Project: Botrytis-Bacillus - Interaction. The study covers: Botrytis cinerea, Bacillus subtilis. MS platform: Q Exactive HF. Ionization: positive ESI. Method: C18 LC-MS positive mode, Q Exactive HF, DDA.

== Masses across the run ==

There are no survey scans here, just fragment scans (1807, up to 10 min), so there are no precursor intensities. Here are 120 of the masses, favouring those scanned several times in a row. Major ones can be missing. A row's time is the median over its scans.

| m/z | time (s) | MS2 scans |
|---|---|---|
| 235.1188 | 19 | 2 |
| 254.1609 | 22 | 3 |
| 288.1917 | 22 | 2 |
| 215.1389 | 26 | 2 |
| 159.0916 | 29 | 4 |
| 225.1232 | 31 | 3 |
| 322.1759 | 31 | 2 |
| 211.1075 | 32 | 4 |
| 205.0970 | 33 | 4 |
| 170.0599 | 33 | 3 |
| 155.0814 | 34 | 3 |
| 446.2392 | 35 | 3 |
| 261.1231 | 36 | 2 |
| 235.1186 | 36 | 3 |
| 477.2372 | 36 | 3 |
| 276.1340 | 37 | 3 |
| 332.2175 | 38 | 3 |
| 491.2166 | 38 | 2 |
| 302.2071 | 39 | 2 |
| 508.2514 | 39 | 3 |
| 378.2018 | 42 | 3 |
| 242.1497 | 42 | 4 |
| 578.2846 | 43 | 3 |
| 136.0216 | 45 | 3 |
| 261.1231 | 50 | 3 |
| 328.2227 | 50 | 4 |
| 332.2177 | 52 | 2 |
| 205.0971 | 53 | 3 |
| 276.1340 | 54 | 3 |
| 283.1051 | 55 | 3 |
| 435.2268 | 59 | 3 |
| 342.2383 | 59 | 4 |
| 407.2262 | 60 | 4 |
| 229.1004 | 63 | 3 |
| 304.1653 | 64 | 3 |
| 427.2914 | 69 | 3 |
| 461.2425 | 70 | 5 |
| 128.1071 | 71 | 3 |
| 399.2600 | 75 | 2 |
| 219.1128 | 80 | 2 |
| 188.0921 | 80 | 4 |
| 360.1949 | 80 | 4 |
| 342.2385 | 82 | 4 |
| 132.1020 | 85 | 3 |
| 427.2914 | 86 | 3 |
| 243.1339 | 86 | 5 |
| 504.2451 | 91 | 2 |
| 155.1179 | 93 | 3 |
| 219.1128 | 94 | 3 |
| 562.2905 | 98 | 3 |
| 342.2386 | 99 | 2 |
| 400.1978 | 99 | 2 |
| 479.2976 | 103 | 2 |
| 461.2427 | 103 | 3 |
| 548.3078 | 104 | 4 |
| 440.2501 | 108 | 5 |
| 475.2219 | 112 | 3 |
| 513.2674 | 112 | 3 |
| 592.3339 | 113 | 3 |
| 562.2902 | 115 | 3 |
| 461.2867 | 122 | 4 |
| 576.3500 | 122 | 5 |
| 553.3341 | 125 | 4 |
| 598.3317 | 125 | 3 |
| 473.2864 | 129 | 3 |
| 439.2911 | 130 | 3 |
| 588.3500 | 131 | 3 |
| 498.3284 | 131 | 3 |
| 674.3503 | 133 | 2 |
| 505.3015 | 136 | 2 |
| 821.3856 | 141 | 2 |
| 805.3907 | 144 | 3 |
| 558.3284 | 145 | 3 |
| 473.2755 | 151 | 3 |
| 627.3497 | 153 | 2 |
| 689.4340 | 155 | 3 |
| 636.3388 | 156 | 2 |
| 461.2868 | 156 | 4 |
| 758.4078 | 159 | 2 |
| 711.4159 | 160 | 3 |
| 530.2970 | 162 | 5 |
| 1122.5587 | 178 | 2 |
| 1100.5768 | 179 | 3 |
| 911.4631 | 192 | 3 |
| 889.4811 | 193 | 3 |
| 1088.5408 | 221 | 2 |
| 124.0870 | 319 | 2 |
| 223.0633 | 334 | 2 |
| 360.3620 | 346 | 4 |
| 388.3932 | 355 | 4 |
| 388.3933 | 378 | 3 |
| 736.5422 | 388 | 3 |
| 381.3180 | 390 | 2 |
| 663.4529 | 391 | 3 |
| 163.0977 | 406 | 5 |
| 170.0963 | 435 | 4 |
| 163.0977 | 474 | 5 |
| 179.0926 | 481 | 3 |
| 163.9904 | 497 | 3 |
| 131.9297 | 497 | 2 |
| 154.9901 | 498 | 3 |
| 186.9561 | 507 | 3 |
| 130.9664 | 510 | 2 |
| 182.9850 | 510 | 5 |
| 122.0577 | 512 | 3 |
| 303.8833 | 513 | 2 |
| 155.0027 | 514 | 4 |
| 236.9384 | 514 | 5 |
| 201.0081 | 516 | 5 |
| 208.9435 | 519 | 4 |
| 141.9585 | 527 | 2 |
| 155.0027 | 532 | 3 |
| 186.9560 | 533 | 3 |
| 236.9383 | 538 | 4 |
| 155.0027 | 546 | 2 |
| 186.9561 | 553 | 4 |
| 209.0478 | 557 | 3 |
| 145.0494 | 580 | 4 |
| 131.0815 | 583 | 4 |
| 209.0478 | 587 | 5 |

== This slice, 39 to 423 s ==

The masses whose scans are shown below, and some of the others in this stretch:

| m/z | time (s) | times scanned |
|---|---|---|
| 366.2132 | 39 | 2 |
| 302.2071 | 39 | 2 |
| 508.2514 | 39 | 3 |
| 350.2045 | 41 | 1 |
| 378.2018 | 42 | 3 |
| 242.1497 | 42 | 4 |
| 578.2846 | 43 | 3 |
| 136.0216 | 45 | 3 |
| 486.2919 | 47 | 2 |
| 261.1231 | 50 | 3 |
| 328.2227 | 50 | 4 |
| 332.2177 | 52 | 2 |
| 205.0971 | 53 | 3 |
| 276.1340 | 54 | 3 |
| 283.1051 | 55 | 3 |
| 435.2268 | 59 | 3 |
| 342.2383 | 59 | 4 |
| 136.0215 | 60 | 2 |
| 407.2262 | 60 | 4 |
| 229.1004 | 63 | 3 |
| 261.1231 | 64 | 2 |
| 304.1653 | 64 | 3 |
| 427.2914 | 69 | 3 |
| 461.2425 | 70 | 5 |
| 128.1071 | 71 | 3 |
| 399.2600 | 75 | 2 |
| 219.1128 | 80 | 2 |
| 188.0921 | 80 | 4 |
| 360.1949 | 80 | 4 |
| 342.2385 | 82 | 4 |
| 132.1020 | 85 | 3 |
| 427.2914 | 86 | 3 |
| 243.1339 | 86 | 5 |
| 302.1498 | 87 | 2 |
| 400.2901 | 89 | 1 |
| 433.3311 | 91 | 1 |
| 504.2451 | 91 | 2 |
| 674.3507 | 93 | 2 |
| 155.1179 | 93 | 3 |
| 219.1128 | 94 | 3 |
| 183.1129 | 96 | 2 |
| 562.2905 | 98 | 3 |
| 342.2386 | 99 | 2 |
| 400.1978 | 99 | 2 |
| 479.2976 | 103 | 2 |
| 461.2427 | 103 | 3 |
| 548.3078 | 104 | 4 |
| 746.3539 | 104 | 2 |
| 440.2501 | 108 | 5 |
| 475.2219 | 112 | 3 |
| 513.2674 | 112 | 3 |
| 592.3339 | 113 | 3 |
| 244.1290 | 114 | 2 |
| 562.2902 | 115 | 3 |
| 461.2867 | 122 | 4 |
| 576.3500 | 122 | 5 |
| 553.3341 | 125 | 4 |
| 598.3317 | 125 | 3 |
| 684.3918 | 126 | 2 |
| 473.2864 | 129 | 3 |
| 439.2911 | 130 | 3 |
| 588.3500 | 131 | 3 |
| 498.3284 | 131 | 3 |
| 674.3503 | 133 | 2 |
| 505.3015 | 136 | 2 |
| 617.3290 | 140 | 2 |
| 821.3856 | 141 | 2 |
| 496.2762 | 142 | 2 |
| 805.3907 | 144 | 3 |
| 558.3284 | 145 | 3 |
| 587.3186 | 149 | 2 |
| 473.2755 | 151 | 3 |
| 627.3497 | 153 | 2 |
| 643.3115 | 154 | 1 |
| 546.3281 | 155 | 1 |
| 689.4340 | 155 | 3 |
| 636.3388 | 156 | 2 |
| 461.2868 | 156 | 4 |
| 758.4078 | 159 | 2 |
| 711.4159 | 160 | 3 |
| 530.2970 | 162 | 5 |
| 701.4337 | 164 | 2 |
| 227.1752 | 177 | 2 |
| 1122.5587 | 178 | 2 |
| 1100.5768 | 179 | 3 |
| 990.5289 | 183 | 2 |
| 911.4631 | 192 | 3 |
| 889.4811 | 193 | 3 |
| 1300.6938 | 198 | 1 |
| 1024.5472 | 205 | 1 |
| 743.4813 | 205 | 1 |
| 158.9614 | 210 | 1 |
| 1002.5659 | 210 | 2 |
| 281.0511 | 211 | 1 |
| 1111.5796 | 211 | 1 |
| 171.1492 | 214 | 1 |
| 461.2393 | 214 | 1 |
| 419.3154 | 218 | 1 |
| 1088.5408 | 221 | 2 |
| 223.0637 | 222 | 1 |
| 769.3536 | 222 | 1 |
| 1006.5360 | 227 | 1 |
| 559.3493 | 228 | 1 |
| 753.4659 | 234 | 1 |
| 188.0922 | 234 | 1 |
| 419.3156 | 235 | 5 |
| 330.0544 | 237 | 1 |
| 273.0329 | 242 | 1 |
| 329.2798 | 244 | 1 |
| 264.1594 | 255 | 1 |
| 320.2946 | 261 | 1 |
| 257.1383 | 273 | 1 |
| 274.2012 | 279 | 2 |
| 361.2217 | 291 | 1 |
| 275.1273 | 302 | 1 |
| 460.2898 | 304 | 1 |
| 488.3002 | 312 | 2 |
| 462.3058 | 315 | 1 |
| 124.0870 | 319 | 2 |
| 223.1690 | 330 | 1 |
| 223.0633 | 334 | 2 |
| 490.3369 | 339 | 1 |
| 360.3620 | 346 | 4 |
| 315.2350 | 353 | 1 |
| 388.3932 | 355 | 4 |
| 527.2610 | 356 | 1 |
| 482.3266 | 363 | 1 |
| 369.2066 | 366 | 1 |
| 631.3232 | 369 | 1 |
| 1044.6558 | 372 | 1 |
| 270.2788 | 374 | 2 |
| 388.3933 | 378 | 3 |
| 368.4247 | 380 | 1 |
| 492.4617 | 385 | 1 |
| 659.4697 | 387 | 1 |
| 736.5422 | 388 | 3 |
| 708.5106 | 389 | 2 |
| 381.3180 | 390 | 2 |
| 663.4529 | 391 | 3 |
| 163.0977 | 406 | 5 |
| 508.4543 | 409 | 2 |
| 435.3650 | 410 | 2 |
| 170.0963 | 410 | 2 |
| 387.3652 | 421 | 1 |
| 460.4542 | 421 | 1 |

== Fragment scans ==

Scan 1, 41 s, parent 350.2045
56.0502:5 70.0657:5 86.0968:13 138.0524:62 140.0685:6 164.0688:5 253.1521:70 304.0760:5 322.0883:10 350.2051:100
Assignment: Likely formula C16H29N3O4 ([M+Na]+, ion C16H29N3NaO4+). (p = 0.99).
Structure candidates for C16H29N3O4 [M+Na]+, most likely first: 6% Ile-Val-Pro, CCC(C)C(N)C(=O)NC(C(=O)N1CCCC1C(=O)O)C(C)C | 5% Val-Leu-Pro, CC(C)CC(NC(=O)C(N)C(C)C)C(=O)N1CCCC1C(=O)O | 3% Leu-Val-Pro, CC(C)CC(N)C(=O)NC(C(=O)N1CCCC1C(=O)O)C(C)C | 86% other
Annotated peaks: 56.0502: C3H6N+ | 70.0657: C4H8N+ | 86.0968: C5H12N+ | 138.0524: C5H9NNaO2+ | 140.0685: C5H11NNaO2+ | 164.0688: C7H11NNaO2+ | 253.1521: C11H22N2NaO3+ (C5H7NO lost) | 350.2051: precursor

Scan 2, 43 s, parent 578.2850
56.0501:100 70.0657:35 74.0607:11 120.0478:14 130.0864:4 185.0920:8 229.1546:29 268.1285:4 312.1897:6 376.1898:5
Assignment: Likely formula C24H43N5O9S ([M+H]+, ion C24H44N5O9S+). (p = 0.99).
Structure candidates for C24H43N5O9S [M+H]+, most likely first: 10% CC(C)CC(NC(=O)C1CCCN1C(=O)C(CCS(C)=O)NC(=O)C(NC(=O)C(N)C(C)O)C(C)O)C(=O)O (in silico) | 3% CCC(C)C(NC(=O)C1CCCN1C(=O)C(CCS(C)=O)NC(=O)C(NC(=O)C(N)C(C)O)C(C)O)C(=O)O (in silico) | 87% other
Annotated peaks: 56.0501: C3H6N+ | 70.0657: C4H8N+ | 74.0607: C3H8NO+ | 120.0478: C4H10NOS+ | 185.0920: C8H13N2O3+ | 229.1546: C11H21N2O3+ | 376.1898: C16H30N3O5S+

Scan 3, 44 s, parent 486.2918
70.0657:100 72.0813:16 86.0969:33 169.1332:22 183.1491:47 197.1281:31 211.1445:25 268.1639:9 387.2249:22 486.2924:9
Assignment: Likely formula C22H39N5O7 ([M+H]+, ion C22H40N5O7+). (p = 0.99). Likely class: Polypeptides.
Structure candidates for C22H39N5O7 [M+H]+, most likely first: 12% CC(C)CC(NC(=O)C1CCCN1C(=O)C(N)C(C)C)C(=O)NCC(=O)NC(C(=O)O)C(C)O (in silico) | 88% other
Annotated peaks: 70.0657: C4H8N+ | 72.0813: C4H10N+ | 86.0969: C5H12N+ | 169.1332: C9H17N2O+ | 183.1491: C10H19N2O+ | 197.1281: C10H17N2O2+ | 211.1445: C11H19N2O2+ | 387.2249: C17H31N4O6+ (C5H9NO lost) | 486.2924: precursor

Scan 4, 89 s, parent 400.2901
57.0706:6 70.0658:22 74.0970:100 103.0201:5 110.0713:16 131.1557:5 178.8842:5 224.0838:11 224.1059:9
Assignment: Fragments with one fitting formula: 110.0713 C5H8N3+, 74.0970 C4H12N+. Possible markers: 110.0713 (histidine immonium). Formula: undetermined. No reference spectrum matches.

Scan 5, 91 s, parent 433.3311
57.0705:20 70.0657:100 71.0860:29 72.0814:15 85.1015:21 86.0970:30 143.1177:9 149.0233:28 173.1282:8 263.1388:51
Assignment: Fragments with one fitting formula: 173.1282 C8H17N2O2+, 143.1177 C7H15N2O+, 86.0970 C5H12N+, 85.1015 C6H13+, 71.0860 C5H11+, 70.0657 C4H8N+. Possible markers: 86.0970 (leucine or isoleucine immonium), 70.0657 (proline immonium). Formula: undetermined. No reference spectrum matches.

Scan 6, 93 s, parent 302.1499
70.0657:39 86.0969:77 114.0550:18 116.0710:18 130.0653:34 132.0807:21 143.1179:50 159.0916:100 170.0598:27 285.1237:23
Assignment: [M+H]+ of C16H19N3O3; probably trp-pro, NC(Cc1c[nH]c2ccccc12)C(=O)N1CCCC1C(=O)O or a near isomer. (p = 0.79). Likely class: Carboxylic acids and derivatives.
Annotated peaks: 70.0657: C4H8N+ | 86.0969: C5H12N+ | 114.0550: C5H8NO2+ | 116.0710: C5H10NO2+ | 130.0653: C9H8N+ | 132.0807: C9H10N+ | 143.1179: C7H15N2O+ | 159.0916: C10H11N2+ | 170.0598: C11H8NO+ | 285.1237: C16H17N2O3+ (NH3 lost)

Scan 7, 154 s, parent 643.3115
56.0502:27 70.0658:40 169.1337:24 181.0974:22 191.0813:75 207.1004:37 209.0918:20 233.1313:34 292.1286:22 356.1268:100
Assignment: Fragments with one fitting formula: 169.1337 C9H17N2O+. Formula: undetermined. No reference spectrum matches.

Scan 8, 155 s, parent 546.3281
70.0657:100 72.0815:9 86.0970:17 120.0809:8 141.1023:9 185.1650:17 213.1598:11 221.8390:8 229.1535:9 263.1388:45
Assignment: Likely formula C28H43N5O6 ([M+H]+, ion C28H44N5O6+). (p = 0.84).
Annotated peaks: 70.0657: C4H8N+ | 72.0815: C4H10N+ | 86.0970: C5H12N+ | 120.0809: C8H10N+ | 141.1023: C7H13N2O+ | 185.1650: C10H21N2O+ | 213.1598: C11H21N2O2+ | 263.1388: C14H19N2O3+

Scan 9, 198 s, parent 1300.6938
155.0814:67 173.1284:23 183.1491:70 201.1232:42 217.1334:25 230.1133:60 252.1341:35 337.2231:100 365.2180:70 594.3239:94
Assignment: Ion formula probably C64H94N13O16+. (p = 0.52).
Annotated peaks: 155.0814: C7H11N2O2+ | 173.1284: C8H17N2O2+ | 183.1491: C10H19N2O+ | 201.1232: C9H17N2O3+ | 217.1334: C13H17N2O+ | 230.1133: C9H16N3O4+ | 252.1341: C12H18N3O3+

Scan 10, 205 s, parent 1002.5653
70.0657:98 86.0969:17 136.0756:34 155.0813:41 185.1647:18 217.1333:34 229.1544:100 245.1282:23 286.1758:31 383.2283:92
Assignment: Likely formula C52H75N9O11 ([M+H]+, ion C52H76N9O11+). (p = 0.77).
Annotated peaks: 70.0657: C4H8N+ | 86.0969: C5H12N+ | 136.0756: C8H10NO+ | 155.0813: C7H11N2O2+ | 185.1647: C10H21N2O+ | 217.1333: C13H17N2O+ | 229.1544: C11H21N2O3+ | 245.1282: C14H17N2O2+ | 286.1758: C13H24N3O4+

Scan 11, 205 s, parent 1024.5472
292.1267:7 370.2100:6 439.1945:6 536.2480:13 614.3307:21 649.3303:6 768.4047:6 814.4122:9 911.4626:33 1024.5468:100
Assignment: Likely formula C52H75N9O11 ([M+Na]+, ion C52H75N9NaO11+). (p = 0.72).
Annotated peaks: 911.4626: C46H64N8NaO10+ | 1024.5468: precursor

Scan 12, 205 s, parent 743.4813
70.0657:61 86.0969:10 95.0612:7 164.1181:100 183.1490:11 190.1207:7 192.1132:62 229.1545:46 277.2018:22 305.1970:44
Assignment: Fragments with one fitting formula: 164.1181 C9H14N3+, 86.0969 C5H12N+, 70.0657 C4H8N+. Possible markers: 70.0657 (proline immonium). Formula: undetermined. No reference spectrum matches.

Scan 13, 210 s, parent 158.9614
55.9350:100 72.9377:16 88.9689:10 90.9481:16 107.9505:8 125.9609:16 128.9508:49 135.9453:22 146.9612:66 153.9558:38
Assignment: Reads as salt cluster ion. (p = 0.80)

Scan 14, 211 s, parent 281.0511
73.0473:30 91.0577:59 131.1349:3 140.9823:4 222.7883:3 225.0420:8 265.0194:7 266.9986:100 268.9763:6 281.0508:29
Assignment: Reads as siloxane background ion. (p = 0.95)

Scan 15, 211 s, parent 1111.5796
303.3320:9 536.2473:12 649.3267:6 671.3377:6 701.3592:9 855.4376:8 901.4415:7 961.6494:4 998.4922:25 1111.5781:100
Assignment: Composition C55H80N10NaO13+; not identified further. This scan alone may not settle the call.

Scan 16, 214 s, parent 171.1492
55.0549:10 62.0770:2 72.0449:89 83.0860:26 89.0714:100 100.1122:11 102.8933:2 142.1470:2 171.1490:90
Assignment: Likely formula C9H18N2O ([M+H]+, ion C9H19N2O+). (p = 0.90).
Structure candidates for C9H18N2O [M+H]+, most likely first: 28% 3-Cyclohexyl-1,1-dimethylurea, CN(C)C(=O)NC1CCCCC1 | 72% other
Annotated peaks: 55.0549: C4H7+ | 72.0449: C3H6NO+ (C6H13N lost) | 83.0860: C6H11+ (C3H8N2O lost) | 89.0714: C3H9N2O+ (C6H10 lost) | 100.1122: C6H14N+ (C3H5NO lost) | 171.1490: precursor

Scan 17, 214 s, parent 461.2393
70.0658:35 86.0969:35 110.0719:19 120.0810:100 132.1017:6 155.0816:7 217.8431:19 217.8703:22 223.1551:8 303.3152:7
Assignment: Likely formula C23H32N4O6 ([M+H]+, ion C23H33N4O6+). (p = 0.85).
Structure candidates for C23H32N4O6 [M+H]+, most likely first: 10% CC(C)CC(NC(=O)C(Cc1ccccc1)NC(=O)C(C)NC(=O)C1CCC(=O)N1)C(=O)O (in silico) | 5% CCC(C)C(NC(=O)C(Cc1ccccc1)NC(=O)C(C)NC(=O)C1CCC(=O)N1)C(=O)O (in silico) | 85% other
Annotated peaks: 70.0658: C4H8N+ | 86.0969: C5H12N+ | 110.0719: C5H8N3+ | 120.0810: C8H10N+ | 132.1017: C6H14NO2+ | 155.0816: C7H11N2O2+

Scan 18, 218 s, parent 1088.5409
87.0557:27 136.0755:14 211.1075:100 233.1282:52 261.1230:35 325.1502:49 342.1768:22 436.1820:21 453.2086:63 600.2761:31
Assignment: Ion formula probably C53H74N11O14+. (p = 0.51).
Annotated peaks: 87.0557: C3H7N2O+ | 136.0755: C8H10NO+ | 211.1075: C10H15N2O3+ | 233.1282: C13H17N2O2+ | 261.1230: C14H17N2O3+

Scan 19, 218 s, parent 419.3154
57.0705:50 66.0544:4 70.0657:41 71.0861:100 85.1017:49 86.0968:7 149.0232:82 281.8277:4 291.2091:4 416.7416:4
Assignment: Fragments with one fitting formula: 149.0232 C8H5O3+, 86.0968 C5H12N+, 85.1017 C6H13+, 71.0861 C5H11+, 70.0657 C4H8N+. Possible markers: 149.0232 (phthalate), 70.0657 (proline immonium). Formula: undetermined. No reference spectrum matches.

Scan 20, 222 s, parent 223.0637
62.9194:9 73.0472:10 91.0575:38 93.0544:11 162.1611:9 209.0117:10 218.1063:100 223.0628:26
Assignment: Reads as siloxane background ion. This scan alone may not settle the call. (p = 0.93)

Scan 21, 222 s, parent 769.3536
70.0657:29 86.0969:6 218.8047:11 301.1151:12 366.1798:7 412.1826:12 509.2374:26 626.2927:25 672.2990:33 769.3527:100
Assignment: Likely formula C39H50N6O9 ([M+Na]+, ion C39H50N6NaO9+). (p = 0.95). Likely class: Polypeptides.
Annotated peaks: 70.0657: C4H8N+ | 86.0969: C5H12N+ | 301.1151: C11H17N4O6+ | 366.1798: C19H25N3NaO3+ | 626.2927: C30H43N4NaO9+• | 769.3527: precursor

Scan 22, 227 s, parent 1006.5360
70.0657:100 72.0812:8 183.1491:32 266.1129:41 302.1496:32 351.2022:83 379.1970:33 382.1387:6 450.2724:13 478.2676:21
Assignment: Fragments with one fitting formula: 72.0812 C4H10N+, 70.0657 C4H8N+. Possible markers: 70.0657 (proline immonium). Formula: undetermined. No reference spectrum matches.

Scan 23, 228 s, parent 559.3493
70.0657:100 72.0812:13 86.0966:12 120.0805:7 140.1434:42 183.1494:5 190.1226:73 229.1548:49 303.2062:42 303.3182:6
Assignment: Fragments with one fitting formula: 140.1434 C9H18N+, 120.0805 C8H10N+, 86.0966 C5H12N+, 72.0812 C4H10N+, 70.0657 C4H8N+. Possible markers: 70.0657 (proline immonium). Candidate ion formulas, none certain: C28H52N2O7P+ 0.19. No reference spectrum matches.

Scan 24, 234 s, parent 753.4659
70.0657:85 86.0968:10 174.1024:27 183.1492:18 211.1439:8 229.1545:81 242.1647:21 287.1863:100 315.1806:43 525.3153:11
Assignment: Ion formula probably C39H61N8O7+. (p = 0.54).
Annotated peaks: 70.0657: C4H8N+ | 86.0968: C5H12N+ | 174.1024: C10H12N3+ | 183.1492: C10H19N2O+ | 211.1439: C11H19N2O2+ | 229.1545: C11H21N2O3+ | 242.1647: C15H20N3+ | 315.1806: C16H27O6+ | 525.3153: C23H41N8O6+

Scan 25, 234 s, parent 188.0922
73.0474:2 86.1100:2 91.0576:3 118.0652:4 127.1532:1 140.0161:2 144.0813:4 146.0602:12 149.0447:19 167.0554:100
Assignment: Reads as siloxane background ion. (p = 0.95)

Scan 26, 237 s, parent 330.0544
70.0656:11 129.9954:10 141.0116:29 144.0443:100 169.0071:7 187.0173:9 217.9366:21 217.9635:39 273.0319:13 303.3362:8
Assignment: Tentatively Indolokine A3, O=C(O)CNC(=O)c1csc(C(=O)c2c[nH]c3ccccc23)n1 (C15H11N3O4S, [M+H]+). This scan alone may not settle the call. (p = 0.69).
Structure candidates for C15H11N3O4S [M+H]+, most likely first: 69% Indolokine A3, O=C(O)CNC(=O)c1csc(C(=O)c2c[nH]c3ccccc23)n1 | 31% other
Annotated peaks: 129.9954: C4H4NO2S+ | 141.0116: C5H5N2OS+ | 144.0443: C9H6NO+ | 169.0071: C6H5N2O2S+

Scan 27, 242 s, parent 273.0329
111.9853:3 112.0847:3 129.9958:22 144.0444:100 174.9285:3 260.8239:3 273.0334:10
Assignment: Likely Indolokine A5, O=C(O)c1csc(C(=O)c2c[nH]c3ccccc23)n1 (C13H8N2O3S, [M+H]+). (p = 0.73).
Structure candidates for C13H8N2O3S [M+H]+, most likely first: 73% Indolokine A5, O=C(O)c1csc(C(=O)c2c[nH]c3ccccc23)n1 | 3% 1H-indole-3-carbonyl 1,3-thiazole-4-carboxylate, O=C(OC(=O)c1c[nH]c2ccccc12)c1cscn1 | 24% other
Annotated peaks: 129.9958: C4H4NO2S+ (piece *c1nc(C(=O)O)cs1) | 144.0444: C9H6NO+ (piece *C(=O)c1c[nH]c2ccccc12) | 273.0334: precursor

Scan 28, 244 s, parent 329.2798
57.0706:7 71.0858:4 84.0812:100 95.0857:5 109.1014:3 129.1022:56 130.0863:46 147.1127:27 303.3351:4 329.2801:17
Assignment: Tentatively Lauroyl Lysine, CCCCCCCCCCCC(=O)NCCCCC(N)C(=O)O or a related isomer (C18H36N2O3, [M+H]+). (p = 0.62).
Annotated peaks: 57.0706: C4H9+ | 84.0812: C5H10N+ | 95.0857: C7H11+ | 129.1022: C6H13N2O+ | 130.0863: C6H12NO2+ | 147.1127: C6H15N2O2+ | 329.2801: precursor

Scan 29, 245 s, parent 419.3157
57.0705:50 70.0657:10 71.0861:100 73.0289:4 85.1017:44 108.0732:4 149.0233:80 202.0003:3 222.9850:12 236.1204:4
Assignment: Likely formula C26H42O4 ([M+H]+, ion C26H43O4+). (p = 0.97).
Annotated peaks: 57.0705: C4H9+ | 71.0861: C5H11+ | 73.0289: C3H5O2+ | 85.1017: C6H13+ | 149.0233: C8H5O3+

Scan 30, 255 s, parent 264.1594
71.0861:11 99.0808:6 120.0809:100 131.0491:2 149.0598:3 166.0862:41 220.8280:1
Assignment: Likely formula C15H21NO3 ([M+H]+, ion C15H22NO3+). (p = 0.98).
Structure candidates for C15H21NO3 [M+H]+, most likely first: 10% Phe-C6:0, CCCCCC(=O)NC(Cc1ccccc1)C(=O)O | 7% 2-(4-methylpentanoylamino)-3-phenylpropanoic acid, CC(C)CCC(=O)NC(Cc1ccccc1)C(=O)O | 83% other
Annotated peaks: 71.0861: C5H11+ | 99.0808: C6H11O+ | 120.0809: C8H10N+ | 166.0862: C9H12NO2+ (C6H10O lost)

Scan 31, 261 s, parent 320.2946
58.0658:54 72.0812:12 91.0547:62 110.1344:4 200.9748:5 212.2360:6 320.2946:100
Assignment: Likely formula C21H38NO ([M]+, ion C21H38NO+). (p = 0.91).
Annotated peaks: 58.0658: C3H8N+ | 72.0812: C4H10N+ | 91.0547: C7H7+ | 320.2946: precursor

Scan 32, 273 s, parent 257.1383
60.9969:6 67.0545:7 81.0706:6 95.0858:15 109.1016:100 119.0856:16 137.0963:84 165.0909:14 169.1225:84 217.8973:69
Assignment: Likely formula C13H20O5 ([M+H]+, ion C13H21O5+). (p = 0.83).
Annotated peaks: 67.0545: C5H7+ | 81.0706: C6H9+ | 95.0858: C7H11+ | 109.1016: C8H13+ | 119.0856: C9H11+ | 137.0963: C9H13O+ | 165.0909: C10H13O2+ (C3H8O3 lost) | 169.1225: C10H17O2+ (C3H4O3 lost)

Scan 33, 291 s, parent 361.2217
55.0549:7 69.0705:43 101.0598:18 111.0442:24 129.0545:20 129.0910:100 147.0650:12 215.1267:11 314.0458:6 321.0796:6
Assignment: Ion formula probably C18H33O7+. (p = 0.70).
Structure candidates for C18H32O7 [M+H]+, most likely first: 11% CC(=O)OCC(C)(C)COC(=O)CCCCC(=O)OCC(C)(C)CO (in silico) | 89% other
Annotated peaks: 55.0549: C4H7+ | 69.0705: C5H9+ | 101.0598: C5H9O2+ | 111.0442: C6H7O2+ | 129.0545: C6H9O3+ | 129.0910: C7H13O2+ | 147.0650: C6H11O4+

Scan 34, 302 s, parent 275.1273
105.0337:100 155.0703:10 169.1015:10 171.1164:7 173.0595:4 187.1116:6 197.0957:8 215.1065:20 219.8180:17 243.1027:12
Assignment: Likely formula C16H18O4 ([M+H]+, ion C16H19O4+). (p = 0.86).
Structure candidates for C16H18O4 [M+H]+, most likely first: 7% COC(=O)C1(CCC(=O)c2ccccc2)CCCC1=O | 4% COC(=O)C1(CC(=O)c2ccccc2)CCCCC1=O (in silico) | 3% COC(=O)C1CCCCC1C(=O)C(=O)c1ccccc1 | 86% other
Annotated peaks: 105.0337: C7H5O+ | 155.0703: C8H11O3+ | 169.1015: C13H13+ | 171.1164: C13H15+ | 187.1116: C13H15O+ (C3H4O3 lost) | 197.0957: C14H13O+ (C2H6O3 lost) | 215.1065: C14H15O2+ (C2H4O2 lost) | 243.1027: C15H15O3+ (CH4O lost)

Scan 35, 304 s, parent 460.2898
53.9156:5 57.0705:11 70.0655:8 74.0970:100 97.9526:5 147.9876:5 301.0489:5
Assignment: Fragments with one fitting formula: 74.0970 C4H12N+, 70.0655 C4H8N+. Candidate ion formulas, none certain: C23H42NO8+ 0.55. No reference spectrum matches.

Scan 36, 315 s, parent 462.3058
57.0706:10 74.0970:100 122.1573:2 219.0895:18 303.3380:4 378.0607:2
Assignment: Fragments with one fitting formula: 74.0970 C4H12N+. Candidate ion formulas, none certain: C23H44NO8+ 0.41. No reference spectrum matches.

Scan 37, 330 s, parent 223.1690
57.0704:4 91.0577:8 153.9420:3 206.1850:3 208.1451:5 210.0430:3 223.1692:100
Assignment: Ion formula probably C14H23O2+.

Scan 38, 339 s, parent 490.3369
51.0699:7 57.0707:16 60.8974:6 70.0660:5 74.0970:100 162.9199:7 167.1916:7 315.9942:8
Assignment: Ion formula probably C25H48NO8+. This ion alone may not settle the call. (p = 0.69).
Annotated peaks: 57.0707: C4H9+ | 70.0660: C4H8N+ | 74.0970: C4H12N+

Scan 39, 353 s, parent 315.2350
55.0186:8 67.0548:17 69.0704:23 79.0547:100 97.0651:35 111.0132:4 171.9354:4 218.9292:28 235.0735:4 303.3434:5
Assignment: Candidate ion formulas, none certain: C18H35O2S+ 0.78. The first would be C18H34O2S as [M+H]+. If C18H35O2S+: fragments: 97.0651 C6H9O+, 79.0547 C6H7+, 69.0704 C5H9+, 67.0548 C5H7+, 55.0186 C3H3O+. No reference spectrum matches.

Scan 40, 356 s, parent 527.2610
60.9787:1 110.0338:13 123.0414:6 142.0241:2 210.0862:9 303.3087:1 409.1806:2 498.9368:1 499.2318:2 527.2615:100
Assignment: Neutral losses: C2H4 to 499.2318. Candidate ion formulas, none certain: C28H40NaO8+ 0.58. The first would be C28H40O8 as [M+Na]+. If C28H40NaO8+: fragment formulas: 499.2318 C26H36NaO8+, 123.0414 C5H8NaO2+. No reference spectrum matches.

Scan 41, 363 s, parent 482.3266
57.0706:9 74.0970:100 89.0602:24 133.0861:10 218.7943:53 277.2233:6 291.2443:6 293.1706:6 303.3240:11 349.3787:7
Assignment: Fragments with one fitting formula: 133.0861 C6H13O3+, 89.0602 C4H9O2+, 74.0970 C4H12N+. Possible markers: 89.0602 (polyethylene glycol unit). Formula: undetermined. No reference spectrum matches.

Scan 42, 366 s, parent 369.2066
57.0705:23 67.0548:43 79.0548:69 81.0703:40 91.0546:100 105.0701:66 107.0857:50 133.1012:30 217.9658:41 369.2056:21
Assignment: Fragments with one fitting formula: 133.1012 C10H13+, 107.0857 C8H11+, 105.0701 C8H9+, 91.0546 C7H7+, 81.0703 C6H9+, 79.0548 C6H7+. Possible markers: 91.0546 (benzyl or tropylium). Candidate ion formulas, none certain: C23H29O4+ 0.39. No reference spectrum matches.

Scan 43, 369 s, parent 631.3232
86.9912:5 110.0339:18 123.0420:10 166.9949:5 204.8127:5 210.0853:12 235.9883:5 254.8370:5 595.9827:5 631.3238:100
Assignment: Ion formula probably C36H48NaO8+. (p = 0.72).
Annotated peaks: 123.0420: C5H8NaO2+ | 166.9949: C5H4NaO5+ | 631.3238: precursor

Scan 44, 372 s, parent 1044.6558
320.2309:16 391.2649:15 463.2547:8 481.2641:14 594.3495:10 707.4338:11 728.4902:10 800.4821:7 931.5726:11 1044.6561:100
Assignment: Likely formula C52H91N7O13 ([M+Na]+, ion C52H91N7NaO13+). (p = 0.95). Likely class: Peptidomimetics.
Structure candidates for C52H91N7O13 [M+Na]+, most likely first: 7% CCC(C)CCCCCCCC1CC(=O)NC(CCC(=O)O)C(=O)NC(CC(C)C)C(=O)NC(CC(C)C)C(=O)NC(C(C)C)C(=O)NC(CC(=O)O)C(=O)NC(CC(C)C)C(=O)NC(CC(C)C)C(=O)O1 | 5% CCC(C)C1NC(=O)C(CC(C)C)NC(=O)C(CC(=O)O)NC(=O)C(C(C)C)NC(=O)C(CC(C)C)NC(=O)C(CC(C)C)NC(=O)C(CCC(=O)O)NC(=O)CC(CCCCCCCCC(C)C)OC1=O | 4% Surfactin B, CC(C)CCCCCCCCC1CC(=O)NC(CCC(=O)O)C(=O)NC(CC(C)C)C(=O)NC(CC(C)C)C(=O)NC(C(C)C)C(=O)NC(CC(=O)O)C(=O)NC(CC(C)C)C(=O)NC(CC(C)C)C(=O)O1 | 3% CC(C)CCCCCCCCCC1CC(=O)NC(CC(=O)O)C(=O)NC(CC(C)C)C(=O)NC(CC(C)C)C(=O)NC(C(C)C)C(=O)NC(C(C)C)C(=O)NC(CCC(=O)O)C(=O)NC(CC(C)C)C(=O)O1 | 81% other
Annotated peaks: 320.2309: C16H31N3NaO2+ | 391.2649: C14H36N6NaO5+ | 800.4821: C42H66N5O10+ | 931.5726: C46H80N6NaO12+ | 1044.6561: precursor

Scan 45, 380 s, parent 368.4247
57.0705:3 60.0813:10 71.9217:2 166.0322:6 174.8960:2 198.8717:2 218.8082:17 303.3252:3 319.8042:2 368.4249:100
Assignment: Ion formula probably C25H54N+.

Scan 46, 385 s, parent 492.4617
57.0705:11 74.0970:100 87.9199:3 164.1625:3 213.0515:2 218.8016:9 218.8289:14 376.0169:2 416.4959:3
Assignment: Fragments with one fitting formula: 74.0970 C4H12N+, 57.0705 C4H9+. Formula: undetermined. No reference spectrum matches.

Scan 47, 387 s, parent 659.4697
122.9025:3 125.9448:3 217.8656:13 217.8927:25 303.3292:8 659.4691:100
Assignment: Composition C34H68NaO10+; not identified further. This ion alone may not settle the call.

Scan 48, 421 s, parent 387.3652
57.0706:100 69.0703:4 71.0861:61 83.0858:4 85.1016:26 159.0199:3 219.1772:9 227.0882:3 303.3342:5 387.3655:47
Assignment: Ion formula probably C24H51OS+. (p = 0.60).
Structure candidates for C24H50OS [M+H]+, most likely first: 46% 1-dodecylsulfinyldodecane, CCCCCCCCCCCCS(=O)CCCCCCCCCCCC | 54% other
Annotated peaks: 57.0706: C4H9+ | 71.0861: C5H11+ | 83.0858: C6H11+ | 85.1016: C6H13+ | 219.1772: C12H27OS+ | 387.3655: precursor

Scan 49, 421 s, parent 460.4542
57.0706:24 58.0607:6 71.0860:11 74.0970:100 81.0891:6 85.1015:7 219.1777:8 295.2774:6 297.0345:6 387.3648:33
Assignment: Fragments with one fitting formula: 85.1015 C6H13+, 71.0860 C5H11+. Formula: undetermined. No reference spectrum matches.

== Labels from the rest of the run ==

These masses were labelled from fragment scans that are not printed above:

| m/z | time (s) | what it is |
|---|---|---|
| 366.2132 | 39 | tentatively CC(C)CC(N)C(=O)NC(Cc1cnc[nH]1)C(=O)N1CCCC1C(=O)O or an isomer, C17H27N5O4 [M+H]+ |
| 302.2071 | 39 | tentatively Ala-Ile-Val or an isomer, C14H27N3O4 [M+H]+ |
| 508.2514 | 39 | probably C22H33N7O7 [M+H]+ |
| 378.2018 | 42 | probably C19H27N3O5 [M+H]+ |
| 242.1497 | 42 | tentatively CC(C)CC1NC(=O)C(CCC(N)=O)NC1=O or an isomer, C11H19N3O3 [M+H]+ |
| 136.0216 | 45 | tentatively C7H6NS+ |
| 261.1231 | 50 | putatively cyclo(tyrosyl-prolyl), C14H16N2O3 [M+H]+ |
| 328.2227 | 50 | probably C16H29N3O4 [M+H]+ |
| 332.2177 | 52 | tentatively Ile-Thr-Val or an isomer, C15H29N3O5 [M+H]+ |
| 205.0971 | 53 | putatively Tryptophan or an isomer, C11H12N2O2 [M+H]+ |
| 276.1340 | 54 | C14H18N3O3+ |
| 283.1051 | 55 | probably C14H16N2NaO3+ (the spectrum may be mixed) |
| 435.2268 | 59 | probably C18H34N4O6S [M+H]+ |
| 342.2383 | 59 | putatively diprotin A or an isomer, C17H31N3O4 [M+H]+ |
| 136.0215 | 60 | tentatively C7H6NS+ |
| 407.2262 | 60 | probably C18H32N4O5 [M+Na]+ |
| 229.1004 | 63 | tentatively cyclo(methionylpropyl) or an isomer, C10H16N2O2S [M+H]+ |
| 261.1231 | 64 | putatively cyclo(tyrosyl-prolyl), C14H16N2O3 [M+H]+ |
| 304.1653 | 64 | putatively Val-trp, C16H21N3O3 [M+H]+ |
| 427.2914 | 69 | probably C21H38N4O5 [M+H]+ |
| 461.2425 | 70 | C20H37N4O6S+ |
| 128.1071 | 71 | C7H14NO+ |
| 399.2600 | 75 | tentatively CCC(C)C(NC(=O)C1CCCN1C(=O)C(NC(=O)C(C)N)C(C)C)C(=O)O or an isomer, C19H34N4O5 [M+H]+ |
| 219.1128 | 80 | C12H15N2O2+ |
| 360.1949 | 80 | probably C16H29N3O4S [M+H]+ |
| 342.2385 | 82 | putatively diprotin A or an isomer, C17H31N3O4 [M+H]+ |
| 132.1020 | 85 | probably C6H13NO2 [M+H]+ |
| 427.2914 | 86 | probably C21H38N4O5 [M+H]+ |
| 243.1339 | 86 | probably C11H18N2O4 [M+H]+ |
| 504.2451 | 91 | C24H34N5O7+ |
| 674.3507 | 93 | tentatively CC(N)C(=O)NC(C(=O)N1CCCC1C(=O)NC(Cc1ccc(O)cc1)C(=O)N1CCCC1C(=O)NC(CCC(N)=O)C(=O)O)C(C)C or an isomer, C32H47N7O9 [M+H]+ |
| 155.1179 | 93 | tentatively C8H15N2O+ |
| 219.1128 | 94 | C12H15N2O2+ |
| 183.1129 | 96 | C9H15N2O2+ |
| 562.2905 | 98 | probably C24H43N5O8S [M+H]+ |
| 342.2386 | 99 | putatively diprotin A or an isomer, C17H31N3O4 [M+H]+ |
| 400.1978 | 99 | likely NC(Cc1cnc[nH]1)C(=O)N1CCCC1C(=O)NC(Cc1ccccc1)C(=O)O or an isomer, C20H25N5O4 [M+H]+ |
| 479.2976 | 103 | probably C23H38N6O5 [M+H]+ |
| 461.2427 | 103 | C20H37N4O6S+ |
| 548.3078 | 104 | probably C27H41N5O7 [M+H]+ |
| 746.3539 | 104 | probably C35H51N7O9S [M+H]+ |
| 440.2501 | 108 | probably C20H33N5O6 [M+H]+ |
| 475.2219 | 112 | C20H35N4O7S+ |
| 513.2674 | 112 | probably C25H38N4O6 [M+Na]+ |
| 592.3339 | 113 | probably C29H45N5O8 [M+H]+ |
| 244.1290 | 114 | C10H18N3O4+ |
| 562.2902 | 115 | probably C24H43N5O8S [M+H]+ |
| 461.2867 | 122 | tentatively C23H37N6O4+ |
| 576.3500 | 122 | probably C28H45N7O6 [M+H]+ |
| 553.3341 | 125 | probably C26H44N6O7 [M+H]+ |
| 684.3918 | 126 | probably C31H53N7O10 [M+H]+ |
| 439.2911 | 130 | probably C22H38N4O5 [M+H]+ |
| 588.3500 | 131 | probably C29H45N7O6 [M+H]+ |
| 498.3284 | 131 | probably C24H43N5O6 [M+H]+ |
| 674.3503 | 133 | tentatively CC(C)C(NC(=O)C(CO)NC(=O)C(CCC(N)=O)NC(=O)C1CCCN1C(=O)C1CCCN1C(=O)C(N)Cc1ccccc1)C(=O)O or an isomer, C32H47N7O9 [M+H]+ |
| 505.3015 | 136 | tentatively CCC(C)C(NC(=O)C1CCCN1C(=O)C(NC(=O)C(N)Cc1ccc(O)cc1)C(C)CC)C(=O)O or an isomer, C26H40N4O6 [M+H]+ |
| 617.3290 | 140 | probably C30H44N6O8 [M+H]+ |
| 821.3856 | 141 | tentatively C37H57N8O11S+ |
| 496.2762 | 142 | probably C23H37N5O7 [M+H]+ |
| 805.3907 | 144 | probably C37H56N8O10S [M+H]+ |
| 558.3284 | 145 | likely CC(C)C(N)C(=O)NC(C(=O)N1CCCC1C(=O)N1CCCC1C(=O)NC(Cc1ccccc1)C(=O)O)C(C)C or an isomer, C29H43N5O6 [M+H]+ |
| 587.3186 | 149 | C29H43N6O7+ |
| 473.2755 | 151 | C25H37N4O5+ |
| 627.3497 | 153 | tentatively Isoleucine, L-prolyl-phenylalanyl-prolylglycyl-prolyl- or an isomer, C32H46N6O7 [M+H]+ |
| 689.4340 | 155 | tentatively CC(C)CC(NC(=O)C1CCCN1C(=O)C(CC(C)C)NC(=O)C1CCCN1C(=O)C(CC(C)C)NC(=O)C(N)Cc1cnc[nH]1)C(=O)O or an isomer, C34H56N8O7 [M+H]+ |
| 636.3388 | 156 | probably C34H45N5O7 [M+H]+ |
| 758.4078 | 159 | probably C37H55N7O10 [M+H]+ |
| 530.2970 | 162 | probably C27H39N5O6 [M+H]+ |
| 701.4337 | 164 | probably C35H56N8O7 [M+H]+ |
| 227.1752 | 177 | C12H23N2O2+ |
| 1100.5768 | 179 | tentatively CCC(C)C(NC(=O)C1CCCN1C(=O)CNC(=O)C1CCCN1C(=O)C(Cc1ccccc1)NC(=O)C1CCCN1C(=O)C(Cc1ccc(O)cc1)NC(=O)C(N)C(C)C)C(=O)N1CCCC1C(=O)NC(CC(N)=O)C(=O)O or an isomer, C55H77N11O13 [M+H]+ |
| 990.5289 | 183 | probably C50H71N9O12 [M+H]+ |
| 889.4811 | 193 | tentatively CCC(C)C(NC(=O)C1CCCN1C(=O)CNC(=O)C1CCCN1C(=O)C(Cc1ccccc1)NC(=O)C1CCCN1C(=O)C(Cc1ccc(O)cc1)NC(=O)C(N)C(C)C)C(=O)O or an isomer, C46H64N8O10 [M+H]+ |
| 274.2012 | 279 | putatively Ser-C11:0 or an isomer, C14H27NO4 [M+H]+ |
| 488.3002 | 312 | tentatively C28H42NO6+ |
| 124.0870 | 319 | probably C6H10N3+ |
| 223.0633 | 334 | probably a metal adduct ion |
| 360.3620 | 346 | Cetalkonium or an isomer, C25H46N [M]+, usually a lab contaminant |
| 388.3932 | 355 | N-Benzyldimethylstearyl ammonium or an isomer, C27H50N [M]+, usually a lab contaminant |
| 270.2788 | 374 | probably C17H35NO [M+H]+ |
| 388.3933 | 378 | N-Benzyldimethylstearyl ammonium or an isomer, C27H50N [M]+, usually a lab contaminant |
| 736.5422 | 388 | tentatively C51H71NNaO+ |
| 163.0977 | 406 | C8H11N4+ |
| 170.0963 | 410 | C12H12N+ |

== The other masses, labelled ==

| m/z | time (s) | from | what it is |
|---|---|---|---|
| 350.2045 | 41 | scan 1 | probably C16H29N3O4 [M+Na]+ |
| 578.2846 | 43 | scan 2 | probably C24H43N5O9S [M+H]+ |
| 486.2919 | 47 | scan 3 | probably C22H39N5O7 [M+H]+ |
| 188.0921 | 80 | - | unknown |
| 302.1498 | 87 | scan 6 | likely trp-pro or an isomer, C16H19N3O3 [M+H]+ |
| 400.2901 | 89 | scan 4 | unknown |
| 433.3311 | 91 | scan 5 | unknown |
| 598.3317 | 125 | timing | probably [M+Na]+ of the molecule that gives 576.3500 (C28H45N7O6) |
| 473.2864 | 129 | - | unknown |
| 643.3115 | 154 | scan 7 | unknown |
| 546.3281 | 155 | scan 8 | probably C28H43N5O6 [M+H]+ |
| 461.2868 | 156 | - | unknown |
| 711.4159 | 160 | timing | probably [M+Na]+ of the molecule that gives 689.4340 (C34H56N8O7) |
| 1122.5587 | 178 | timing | probably [M+Na]+ of the molecule that gives 1100.5768 (C55H77N11O13) |
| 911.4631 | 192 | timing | probably [M+Na]+ of the molecule that gives 889.4811 (C46H64N8O10) |
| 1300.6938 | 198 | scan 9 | tentatively C64H94N13O16+ |
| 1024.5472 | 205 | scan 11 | probably C52H75N9O11 [M+Na]+ |
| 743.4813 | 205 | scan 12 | unknown |
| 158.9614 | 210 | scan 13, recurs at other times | probably a salt cluster ion (perhaps background, or a peak's tail) |
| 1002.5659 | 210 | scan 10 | probably C52H75N9O11 [M+H]+ |
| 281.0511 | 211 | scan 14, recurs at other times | probably a siloxane background ion (perhaps background, or a peak's tail) |
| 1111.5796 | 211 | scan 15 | probably C55H80N10NaO13+ |
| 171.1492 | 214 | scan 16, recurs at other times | probably C9H18N2O [M+H]+ (perhaps background, or a peak's tail) |
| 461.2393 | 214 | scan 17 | probably C23H32N4O6 [M+H]+ |
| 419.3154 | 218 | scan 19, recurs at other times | unknown (perhaps background, or a peak's tail) |
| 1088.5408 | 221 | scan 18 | tentatively C53H74N11O14+ |
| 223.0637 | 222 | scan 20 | probably a siloxane background ion |
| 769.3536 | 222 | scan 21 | probably C39H50N6O9 [M+Na]+ |
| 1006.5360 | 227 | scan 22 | unknown |
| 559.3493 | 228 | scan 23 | unknown |
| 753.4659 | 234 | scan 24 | tentatively C39H61N8O7+ |
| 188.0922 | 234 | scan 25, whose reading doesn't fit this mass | unknown |
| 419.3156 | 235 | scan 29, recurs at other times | probably C26H42O4 [M+H]+ (perhaps background, or a peak's tail) |
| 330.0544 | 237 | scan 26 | tentatively Indolokine A3, C15H11N3O4S [M+H]+ |
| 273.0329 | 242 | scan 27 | likely Indolokine A5, C13H8N2O3S [M+H]+ |
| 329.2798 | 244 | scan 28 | tentatively Lauroyl Lysine or an isomer, C18H36N2O3 [M+H]+ |
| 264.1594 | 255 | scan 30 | probably C15H21NO3 [M+H]+ |
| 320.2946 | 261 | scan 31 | probably C21H38NO [M]+ |
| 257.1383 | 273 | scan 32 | probably C13H20O5 [M+H]+ |
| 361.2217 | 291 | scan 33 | tentatively C18H33O7+ |
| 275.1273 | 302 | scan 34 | probably C16H18O4 [M+H]+ |
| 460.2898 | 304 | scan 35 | unknown |
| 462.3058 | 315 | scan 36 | unknown |
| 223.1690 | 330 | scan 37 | tentatively C14H23O2+ |
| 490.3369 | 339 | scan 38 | tentatively C25H48NO8+ |
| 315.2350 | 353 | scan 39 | unknown |
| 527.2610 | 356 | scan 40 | unknown |
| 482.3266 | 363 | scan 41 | unknown |
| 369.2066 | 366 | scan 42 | unknown |
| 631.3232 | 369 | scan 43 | tentatively C36H48NaO8+ |
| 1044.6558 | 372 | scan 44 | probably C52H91N7O13 [M+Na]+ |
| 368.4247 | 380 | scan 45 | tentatively C25H54N+ |
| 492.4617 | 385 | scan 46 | unknown |
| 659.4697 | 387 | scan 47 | probably C34H68NaO10+ |
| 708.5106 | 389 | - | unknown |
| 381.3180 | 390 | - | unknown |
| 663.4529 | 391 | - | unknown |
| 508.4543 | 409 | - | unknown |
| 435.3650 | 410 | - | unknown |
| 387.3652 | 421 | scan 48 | tentatively C24H51OS+ |
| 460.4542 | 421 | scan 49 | unknown |

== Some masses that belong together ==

- At 122 s, 2 masses probably come from one molecule, C28H45N7O6: 576.3500 [M+H]+ and 598.3317 [M+Na]+.
- At 155 s, 2 masses probably come from one molecule, tentatively CC(C)CC(NC(=O)C1CCCN1C(=O)C(CC(C)C)NC(=O)C1CCCN1C(=O)C(CC(C)C)NC(=O)C(N)Cc1cnc[nH]1)C(=O)O or an isomer (C34H56N8O7): 689.4340 [M+H]+ and 711.4159 [M+Na]+.
- At 179 s, 2 masses probably come from one molecule, tentatively CCC(C)C(NC(=O)C1CCCN1C(=O)CNC(=O)C1CCCN1C(=O)C(Cc1ccccc1)NC(=O)C1CCCN1C(=O)C(Cc1ccc(O)cc1)NC(=O)C(N)C(C)C)C(=O)N1CCCC1C(=O)NC(CC(N)=O)C(=O)O or an isomer (C55H77N11O13): 1100.5768 [M+H]+ and 1122.5587 [M+Na]+.
- At 193 s, 2 masses probably come from one molecule, tentatively CCC(C)C(NC(=O)C1CCCN1C(=O)CNC(=O)C1CCCN1C(=O)C(Cc1ccccc1)NC(=O)C1CCCN1C(=O)C(Cc1ccc(O)cc1)NC(=O)C(N)C(C)C)C(=O)O or an isomer (C46H64N8O10): 889.4811 [M+H]+ and 911.4631 [M+Na]+.